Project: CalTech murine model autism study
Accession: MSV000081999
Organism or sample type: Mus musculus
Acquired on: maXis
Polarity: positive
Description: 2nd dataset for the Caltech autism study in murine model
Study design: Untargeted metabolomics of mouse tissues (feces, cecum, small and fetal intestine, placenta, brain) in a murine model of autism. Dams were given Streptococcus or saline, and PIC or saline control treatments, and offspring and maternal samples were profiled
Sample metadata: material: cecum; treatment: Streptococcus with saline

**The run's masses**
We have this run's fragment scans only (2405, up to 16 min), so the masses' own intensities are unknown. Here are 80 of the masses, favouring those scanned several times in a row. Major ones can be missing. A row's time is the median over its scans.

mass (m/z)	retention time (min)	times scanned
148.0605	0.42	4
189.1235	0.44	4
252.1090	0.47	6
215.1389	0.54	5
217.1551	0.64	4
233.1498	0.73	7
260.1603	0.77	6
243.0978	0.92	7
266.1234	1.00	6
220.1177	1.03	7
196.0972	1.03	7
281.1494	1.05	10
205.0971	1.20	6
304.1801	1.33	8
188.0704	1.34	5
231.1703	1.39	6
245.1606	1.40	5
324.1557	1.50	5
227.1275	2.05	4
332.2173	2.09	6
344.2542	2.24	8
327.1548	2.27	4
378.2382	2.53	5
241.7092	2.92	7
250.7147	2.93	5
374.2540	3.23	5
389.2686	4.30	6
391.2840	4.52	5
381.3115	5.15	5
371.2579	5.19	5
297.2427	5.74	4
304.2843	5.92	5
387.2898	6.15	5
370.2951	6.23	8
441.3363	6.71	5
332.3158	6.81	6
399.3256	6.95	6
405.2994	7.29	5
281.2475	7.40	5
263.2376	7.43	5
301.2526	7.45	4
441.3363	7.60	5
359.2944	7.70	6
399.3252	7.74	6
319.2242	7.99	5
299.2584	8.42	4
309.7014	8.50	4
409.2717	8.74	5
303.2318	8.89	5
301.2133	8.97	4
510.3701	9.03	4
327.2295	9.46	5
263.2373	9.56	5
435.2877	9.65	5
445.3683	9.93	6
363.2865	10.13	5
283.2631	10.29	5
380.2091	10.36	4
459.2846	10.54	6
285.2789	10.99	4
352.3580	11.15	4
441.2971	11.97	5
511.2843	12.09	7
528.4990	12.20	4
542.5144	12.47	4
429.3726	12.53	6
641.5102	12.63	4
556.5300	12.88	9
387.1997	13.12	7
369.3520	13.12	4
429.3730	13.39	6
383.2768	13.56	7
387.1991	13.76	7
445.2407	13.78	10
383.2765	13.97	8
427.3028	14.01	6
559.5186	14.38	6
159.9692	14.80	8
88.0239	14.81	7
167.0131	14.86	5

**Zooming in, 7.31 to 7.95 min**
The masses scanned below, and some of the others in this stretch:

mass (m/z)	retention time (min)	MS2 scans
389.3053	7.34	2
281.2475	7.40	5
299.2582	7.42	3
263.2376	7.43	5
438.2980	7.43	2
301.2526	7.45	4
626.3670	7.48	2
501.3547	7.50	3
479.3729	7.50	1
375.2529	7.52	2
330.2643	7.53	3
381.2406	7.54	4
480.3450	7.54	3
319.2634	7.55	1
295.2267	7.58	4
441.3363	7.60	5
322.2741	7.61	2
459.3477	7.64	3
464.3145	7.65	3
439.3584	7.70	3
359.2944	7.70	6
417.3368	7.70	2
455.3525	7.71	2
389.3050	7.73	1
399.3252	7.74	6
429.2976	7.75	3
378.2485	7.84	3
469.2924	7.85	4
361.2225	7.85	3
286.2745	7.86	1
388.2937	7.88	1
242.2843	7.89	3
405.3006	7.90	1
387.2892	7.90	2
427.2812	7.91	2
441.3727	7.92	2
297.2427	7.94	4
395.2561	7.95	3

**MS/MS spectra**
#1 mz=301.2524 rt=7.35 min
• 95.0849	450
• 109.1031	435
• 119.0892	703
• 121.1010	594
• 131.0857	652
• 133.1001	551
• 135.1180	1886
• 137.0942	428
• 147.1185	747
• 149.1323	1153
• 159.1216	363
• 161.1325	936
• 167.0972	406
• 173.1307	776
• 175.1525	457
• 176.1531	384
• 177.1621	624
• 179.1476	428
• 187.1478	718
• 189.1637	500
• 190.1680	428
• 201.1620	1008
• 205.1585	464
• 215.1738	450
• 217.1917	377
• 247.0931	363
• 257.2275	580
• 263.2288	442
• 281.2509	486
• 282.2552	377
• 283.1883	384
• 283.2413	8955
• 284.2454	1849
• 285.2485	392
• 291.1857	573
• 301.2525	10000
The ion is C21H33O+. Confidence 0.99.
Chance of each structure for C21H32O [M+H]+: C=CC1CCC2C3CC=C4CC(O)CCC4(C)C3CCC12C (0.09); 5alpha-Pregn-2-en-20-one, CC(=O)C1CCC2C3CCC4CC=CCC4(C)C3CCC12C (0.08); C=CC1CCC2C3CC=C4CC(O)CCC4(C)C3CC(C)C12 (0.07); not listed (0.76)
Peak assignments: 95.0849 C7H11+; 121.1010 C9H13+; 131.0857 C10H11+; 149.1323 C11H17+; 161.1325 C12H17+; 187.1478 C14H19+; 189.1637 C14H21+; 205.1585 C14H21O+ (C7H12 lost); 257.2275 C19H29+ (C2H4O lost); 283.2413 C21H31+ (H2O lost); 301.2525 precursor

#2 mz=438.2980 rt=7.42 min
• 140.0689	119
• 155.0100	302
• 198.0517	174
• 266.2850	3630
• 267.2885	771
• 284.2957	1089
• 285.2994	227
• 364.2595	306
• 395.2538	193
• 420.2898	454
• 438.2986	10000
C21H45NO6P+; most likely C21H44NO6P as [M+H]+. No structure assigned. Confidence 0.97. Class: Glycerophospholipids.
Peak assignments: 155.0100 C3H8O5P+; 266.2850 C18H36N+; 284.2957 C18H38NO+; 438.2986 precursor

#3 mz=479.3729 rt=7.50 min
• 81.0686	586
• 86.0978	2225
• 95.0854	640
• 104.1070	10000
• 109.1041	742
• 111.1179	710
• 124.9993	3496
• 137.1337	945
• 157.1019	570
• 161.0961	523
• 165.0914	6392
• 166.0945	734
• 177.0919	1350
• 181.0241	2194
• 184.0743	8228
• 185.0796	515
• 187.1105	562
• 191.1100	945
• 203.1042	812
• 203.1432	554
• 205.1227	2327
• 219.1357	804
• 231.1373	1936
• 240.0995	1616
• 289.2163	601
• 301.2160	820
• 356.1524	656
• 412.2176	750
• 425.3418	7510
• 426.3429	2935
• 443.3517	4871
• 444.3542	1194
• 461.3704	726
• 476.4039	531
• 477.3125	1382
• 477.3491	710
Losses from the precursor: 2 H2O to 443.3517, 3 H2O to 425.3418. Low-mass fragments fit 157.1019 C12H13+, 104.1070 C5H14NO+, 95.0854 C7H11+.

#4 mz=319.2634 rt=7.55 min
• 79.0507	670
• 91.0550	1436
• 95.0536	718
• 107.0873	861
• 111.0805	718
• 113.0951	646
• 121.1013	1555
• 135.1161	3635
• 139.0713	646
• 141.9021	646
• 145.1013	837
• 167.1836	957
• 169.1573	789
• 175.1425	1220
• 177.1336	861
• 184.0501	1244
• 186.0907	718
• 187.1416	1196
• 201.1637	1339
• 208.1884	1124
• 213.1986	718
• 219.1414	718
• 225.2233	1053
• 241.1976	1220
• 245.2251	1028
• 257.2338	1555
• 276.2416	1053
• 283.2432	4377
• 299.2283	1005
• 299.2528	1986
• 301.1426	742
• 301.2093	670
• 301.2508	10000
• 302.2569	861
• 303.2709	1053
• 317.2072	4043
The ion is C21H35O2+.

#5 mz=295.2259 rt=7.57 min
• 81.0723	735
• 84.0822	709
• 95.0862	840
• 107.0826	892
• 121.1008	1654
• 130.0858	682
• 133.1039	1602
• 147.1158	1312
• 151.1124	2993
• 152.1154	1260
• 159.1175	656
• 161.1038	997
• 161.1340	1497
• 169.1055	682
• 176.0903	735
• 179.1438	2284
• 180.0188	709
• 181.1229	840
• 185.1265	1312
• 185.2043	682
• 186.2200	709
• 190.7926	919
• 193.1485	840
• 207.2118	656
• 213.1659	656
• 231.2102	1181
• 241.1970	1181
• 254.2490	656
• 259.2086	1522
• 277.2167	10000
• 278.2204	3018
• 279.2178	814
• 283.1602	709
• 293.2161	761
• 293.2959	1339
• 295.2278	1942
The ion is C18H31O3+. Confidence 1.00.
Peak assignments: 95.0862 C7H11+; 121.1008 C9H13+; 151.1124 C10H15O+; 159.1175 C12H15+; 179.1438 C12H19O+; 181.1229 C11H17O2+; 207.2118 C15H27+ (C3H4O3 lost); 231.2102 C17H27+ (CH2O2 + H2O lost); 277.2167 C18H29O2+ (H2O lost); 295.2278 precursor

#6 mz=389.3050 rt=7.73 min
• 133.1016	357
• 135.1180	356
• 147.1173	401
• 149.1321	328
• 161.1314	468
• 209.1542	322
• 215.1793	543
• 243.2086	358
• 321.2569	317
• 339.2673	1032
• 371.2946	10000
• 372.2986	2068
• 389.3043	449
The ion is C25H41O3+. Confidence 1.00. Class: Steroids and steroid derivatives.
Peak assignments: 147.1173 C11H15+; 215.1793 C16H23+; 339.2673 C24H35O+; 371.2946 C25H39O2+ (H2O lost); 389.3043 precursor

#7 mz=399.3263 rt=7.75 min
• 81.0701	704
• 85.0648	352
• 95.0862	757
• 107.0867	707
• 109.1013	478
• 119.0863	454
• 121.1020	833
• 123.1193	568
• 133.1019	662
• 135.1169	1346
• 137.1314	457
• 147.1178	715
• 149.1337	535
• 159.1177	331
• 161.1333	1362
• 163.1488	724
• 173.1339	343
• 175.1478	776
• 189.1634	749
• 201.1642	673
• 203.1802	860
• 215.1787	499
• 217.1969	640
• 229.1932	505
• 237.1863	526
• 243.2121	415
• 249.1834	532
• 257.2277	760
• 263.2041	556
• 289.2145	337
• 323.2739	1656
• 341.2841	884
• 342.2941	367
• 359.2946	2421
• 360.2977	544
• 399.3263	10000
The ion is C27H43O2+. Confidence 0.99. Class: Steroids and steroid derivatives.
Peak assignments: 81.0701 C6H9+; 85.0648 C5H9O+; 95.0862 C7H11+; 109.1013 C8H13+; 119.0863 C9H11+; 121.1020 C9H13+; 133.1019 C10H13+; 135.1169 C10H15+; 147.1178 C11H15+; 159.1177 C12H15+; 161.1333 C12H17+; 163.1488 C12H19+; 175.1478 C13H19+; 189.1634 C14H21+; 201.1642 C15H21+; 203.1802 C15H23+; 215.1787 C16H23+; 243.2121 C18H27+; 257.2277 C19H29+; 323.2739 C24H35+ (C3H8O2 lost); 341.2841 C24H37O+ (C3H6O lost); 359.2946 C24H39O2+ (C3H4 lost); 399.3263 precursor

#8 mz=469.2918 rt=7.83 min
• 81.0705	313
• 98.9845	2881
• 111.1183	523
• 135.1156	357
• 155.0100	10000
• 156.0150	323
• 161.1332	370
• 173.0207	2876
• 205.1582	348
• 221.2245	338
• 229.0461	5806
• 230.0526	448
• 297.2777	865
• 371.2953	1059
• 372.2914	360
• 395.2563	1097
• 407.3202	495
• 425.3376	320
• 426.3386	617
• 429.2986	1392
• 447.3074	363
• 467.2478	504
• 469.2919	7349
[M+H]+ of LPG O-16:1, C22H45O8P. Confidence 0.91.
Peak assignments: 98.9845 H4O4P+; 155.0100 C3H8O5P+; 173.0207 C3H10O6P+; 297.2777 C19H37O2+; 395.2563 C19H40O6P+ (C3H6O2 lost); 469.2919 precursor

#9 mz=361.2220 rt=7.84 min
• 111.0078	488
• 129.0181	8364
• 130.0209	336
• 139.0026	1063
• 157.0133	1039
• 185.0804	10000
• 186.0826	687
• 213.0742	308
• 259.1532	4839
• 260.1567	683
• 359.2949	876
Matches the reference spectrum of Tributyl citrate. Formula C18H32O7, ion [M+H]+, structure C(CC)COC(=O)CC(O)(CC(=O)OCCCC)C(=O)OCCCC. Stereochemistry is not determined.
Peak assignments: 111.0078 C5H3O3+; 129.0181 C5H5O4+; 157.0133 C6H5O5+; 185.0804 C9H13O4+; 259.1532 C13H23O5+

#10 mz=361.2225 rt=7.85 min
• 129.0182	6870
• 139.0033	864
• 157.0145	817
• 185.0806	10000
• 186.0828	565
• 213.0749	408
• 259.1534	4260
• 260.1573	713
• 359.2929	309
Putatively Tributyl citrate (C18H32O7, [M+H]+): CCCCOC(=O)CC(O)(CC(=O)OCCCC)C(=O)OCCCC. Belongs to Organic acids and derivatives > Carboxylic acids and derivatives.
Peak assignments: 129.0182 C5H5O4+; 185.0806 C9H13O4+; 259.1534 C13H23O5+

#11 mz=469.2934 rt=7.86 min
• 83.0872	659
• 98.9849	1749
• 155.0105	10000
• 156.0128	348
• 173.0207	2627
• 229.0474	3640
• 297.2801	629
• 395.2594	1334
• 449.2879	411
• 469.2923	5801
[M+H]+ of LPG O-16:1, C22H45O8P. Confidence 0.91.
Peak assignments: 98.9849 H4O4P+; 155.0105 C3H8O5P+; 173.0207 C3H10O6P+; 229.0474 C6H14O7P+; 297.2801 C19H37O2+; 469.2923 precursor

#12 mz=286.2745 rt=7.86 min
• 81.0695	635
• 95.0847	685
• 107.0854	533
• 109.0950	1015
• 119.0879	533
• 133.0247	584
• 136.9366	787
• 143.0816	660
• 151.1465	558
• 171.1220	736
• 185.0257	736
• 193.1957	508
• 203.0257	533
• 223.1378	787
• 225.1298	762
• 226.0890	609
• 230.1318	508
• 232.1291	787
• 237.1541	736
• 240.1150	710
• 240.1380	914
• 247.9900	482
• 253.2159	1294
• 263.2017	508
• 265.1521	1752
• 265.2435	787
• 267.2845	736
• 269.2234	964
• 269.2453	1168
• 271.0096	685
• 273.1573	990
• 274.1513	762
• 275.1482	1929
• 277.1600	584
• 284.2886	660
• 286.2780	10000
Low-mass fragments fit 81.0695 C6H9+.

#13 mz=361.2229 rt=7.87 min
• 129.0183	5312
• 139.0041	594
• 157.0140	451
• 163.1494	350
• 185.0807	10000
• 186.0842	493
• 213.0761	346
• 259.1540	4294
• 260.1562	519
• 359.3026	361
[M+H]+, C18H32O7, C(C)CCOC(=O)CC(O)(CC(=O)OCCCC)C(=O)OCCCC, Tributyl citrate [level 2]. Compound class: Organic acids and derivatives > Carboxylic acids and derivatives.
Peak assignments: 129.0183 C5H5O4+; 157.0140 C6H5O5+; 185.0807 C9H13O4+; 259.1540 C13H23O5+

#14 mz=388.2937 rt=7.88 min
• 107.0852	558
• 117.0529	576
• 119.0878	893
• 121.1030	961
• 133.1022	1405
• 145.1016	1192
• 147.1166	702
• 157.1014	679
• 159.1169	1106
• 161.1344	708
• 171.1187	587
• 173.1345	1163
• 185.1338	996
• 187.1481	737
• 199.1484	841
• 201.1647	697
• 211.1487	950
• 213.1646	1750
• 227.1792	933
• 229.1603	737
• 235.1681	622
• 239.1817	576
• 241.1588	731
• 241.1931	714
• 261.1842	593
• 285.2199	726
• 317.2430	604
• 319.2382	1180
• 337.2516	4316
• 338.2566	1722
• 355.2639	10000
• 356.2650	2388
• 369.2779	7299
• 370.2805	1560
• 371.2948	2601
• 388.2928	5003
Tentative composition C25H39O3+. The selected precursor is its M+1 isotope peak. Confidence 0.70.

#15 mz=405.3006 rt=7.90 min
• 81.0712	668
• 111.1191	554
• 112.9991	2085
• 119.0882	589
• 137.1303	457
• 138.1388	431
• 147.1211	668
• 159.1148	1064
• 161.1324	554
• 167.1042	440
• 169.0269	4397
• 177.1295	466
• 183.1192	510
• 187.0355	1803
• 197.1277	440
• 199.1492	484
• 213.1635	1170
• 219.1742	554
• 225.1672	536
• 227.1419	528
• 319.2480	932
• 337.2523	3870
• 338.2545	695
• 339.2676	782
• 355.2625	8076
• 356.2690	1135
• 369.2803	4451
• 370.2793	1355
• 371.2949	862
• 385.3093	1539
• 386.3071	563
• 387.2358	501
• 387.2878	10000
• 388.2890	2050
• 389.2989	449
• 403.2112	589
C25H41O4+; most likely C25H40O4 as [M+H]+. No structure assigned. Confidence 0.82.
Chance of each structure for C25H40O4 [M+H]+: COC(=O)CCC(C)C1CCC2C3CCC4CC(O)CCC4(C)C3C3OC3C12C (0.20); COC(=O)CCC(C)C1CCC2C3C(=O)CC4CC(O)CCC4(C)C3CCC12C (0.08); 7b-Hydroxy-3-oxo-5b-cholan-24-oate, COC(=O)CCC(C)C1CCC2C3C(O)CC4CC(=O)CCC4(C)C3CCC12C (0.07); not listed (0.65)
Peak assignments: 161.1324 C12H17+; 199.1492 C15H19+; 213.1635 C16H21+; 219.1742 C15H23O+; 337.2523 C24H33O+; 339.2676 C24H35O+; 355.2625 C24H35O2+; 369.2803 C25H37O2+ (2 H2O lost); 387.2878 C25H39O3+ (H2O lost)

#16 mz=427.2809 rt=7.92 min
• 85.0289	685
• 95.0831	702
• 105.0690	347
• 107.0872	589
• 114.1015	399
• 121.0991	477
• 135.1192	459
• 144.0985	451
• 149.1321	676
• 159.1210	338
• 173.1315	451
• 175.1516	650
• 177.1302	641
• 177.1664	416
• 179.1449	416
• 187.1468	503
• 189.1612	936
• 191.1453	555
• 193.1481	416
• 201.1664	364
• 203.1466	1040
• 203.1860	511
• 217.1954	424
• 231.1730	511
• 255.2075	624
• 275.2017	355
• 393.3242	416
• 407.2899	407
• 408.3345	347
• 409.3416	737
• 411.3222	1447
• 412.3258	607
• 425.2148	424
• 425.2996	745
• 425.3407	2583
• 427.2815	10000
Elutes with scan 15, and together they fit one molecule, C25H40O4, as [M+H]+ there and [M+Na]+ here. That would make the ion C25H40NaO4+.

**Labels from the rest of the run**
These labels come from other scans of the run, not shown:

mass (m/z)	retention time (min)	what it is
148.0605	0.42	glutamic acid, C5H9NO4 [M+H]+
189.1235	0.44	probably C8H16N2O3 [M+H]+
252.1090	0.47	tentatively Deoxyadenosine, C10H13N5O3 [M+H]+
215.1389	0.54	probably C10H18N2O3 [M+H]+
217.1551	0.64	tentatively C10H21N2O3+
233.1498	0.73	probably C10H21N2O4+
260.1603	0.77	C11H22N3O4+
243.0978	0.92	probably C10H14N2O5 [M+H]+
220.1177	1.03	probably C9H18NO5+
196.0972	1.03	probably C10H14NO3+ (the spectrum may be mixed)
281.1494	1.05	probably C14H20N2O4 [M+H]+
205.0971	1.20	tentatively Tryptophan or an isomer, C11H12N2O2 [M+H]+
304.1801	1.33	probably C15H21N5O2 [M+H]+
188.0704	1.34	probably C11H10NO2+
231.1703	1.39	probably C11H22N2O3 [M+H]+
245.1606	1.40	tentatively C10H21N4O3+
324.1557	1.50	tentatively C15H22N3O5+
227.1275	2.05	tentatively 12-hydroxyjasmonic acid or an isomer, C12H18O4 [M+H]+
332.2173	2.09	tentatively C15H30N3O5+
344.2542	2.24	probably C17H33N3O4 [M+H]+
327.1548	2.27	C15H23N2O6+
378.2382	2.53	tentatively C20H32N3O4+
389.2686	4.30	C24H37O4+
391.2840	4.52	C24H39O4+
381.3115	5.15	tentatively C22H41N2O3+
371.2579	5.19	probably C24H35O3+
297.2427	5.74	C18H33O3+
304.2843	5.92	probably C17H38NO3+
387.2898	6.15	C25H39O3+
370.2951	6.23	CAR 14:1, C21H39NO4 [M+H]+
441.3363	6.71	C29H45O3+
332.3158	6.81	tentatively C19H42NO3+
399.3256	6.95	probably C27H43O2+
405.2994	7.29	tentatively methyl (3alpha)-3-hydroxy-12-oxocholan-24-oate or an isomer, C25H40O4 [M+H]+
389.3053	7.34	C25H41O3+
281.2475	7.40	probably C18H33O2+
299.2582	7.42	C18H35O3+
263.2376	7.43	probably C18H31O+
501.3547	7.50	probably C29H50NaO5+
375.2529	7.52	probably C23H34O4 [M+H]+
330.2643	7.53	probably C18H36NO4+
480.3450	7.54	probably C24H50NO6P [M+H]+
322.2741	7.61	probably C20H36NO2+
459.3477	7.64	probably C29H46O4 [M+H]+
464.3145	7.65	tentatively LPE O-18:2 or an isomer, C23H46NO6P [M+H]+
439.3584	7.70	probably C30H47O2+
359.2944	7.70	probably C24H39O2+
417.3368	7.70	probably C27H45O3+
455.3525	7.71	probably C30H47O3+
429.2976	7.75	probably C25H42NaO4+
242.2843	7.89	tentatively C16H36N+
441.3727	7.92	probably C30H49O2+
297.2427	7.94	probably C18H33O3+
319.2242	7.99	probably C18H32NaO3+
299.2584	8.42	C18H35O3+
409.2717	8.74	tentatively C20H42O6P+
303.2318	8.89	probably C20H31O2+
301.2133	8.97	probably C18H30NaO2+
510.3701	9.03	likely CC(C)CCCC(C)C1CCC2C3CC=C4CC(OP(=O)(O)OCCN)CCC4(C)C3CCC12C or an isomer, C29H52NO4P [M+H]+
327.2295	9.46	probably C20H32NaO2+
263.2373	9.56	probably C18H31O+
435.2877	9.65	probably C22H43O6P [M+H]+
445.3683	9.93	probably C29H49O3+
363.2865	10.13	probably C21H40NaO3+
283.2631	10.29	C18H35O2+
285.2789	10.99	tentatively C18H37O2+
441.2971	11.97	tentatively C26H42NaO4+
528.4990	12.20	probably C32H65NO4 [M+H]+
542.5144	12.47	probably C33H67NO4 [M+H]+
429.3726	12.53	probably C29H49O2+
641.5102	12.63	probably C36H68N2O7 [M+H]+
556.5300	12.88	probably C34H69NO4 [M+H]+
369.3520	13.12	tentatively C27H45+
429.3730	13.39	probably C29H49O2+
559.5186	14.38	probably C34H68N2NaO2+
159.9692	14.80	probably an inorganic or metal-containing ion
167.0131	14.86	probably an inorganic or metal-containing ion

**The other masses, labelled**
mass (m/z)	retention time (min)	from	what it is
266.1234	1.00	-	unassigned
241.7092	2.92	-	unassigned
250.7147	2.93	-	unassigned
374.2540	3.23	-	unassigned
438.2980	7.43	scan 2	probably C21H44NO6P [M+H]+
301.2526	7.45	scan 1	C21H33O+
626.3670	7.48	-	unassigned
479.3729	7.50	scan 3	unassigned
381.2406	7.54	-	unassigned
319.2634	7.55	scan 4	probably C21H35O2+
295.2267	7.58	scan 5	C18H31O3+
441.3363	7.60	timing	probably [M+H-H2O]+ of the molecule that gives 459.3477 (C29H46O4)
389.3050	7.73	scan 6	C25H41O3+
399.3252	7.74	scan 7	C27H43O2+
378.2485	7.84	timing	probably [M+NH4]+ of the molecule that gives 361.2225 (putatively Tributyl citrate), usually a lab contaminant
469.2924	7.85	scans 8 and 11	LPG O-16:1, C22H45O8P [M+H]+
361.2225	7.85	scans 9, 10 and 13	putatively Tributyl citrate, C18H32O7 [M+H]+, usually a lab contaminant
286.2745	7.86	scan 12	unassigned
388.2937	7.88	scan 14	perhaps an isotope peak of C25H39O3+
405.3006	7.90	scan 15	probably C25H40O4 [M+H]+
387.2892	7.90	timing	probably [M+H-H2O]+ of the molecule that gives 405.3006 (C25H40O4)
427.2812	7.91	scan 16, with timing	probably [M+Na]+ of the molecule that gives 405.3006 (C25H40O4)
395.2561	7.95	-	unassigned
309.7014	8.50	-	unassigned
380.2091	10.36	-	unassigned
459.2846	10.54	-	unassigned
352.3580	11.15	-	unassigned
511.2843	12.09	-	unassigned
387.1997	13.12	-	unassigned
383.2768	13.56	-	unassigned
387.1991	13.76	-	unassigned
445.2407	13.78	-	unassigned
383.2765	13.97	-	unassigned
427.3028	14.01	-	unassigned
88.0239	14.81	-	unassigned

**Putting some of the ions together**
- At 7.64 min, 2 masses probably come from one molecule, C29H46O4: 459.3477 [M+H]+ and 441.3363 [M+H-H2O]+.
- At 7.85 min, 2 masses probably come from one molecule, putatively Tributyl citrate (C18H32O7), usually a lab contaminant: 361.2225 [M+H]+ and 378.2485 [M+NH4]+.
- At 7.90 min, 3 masses probably come from one molecule, C25H40O4: 405.3006 [M+H]+, 427.2812 [M+Na]+ and 387.2892 [M+H-H2O]+.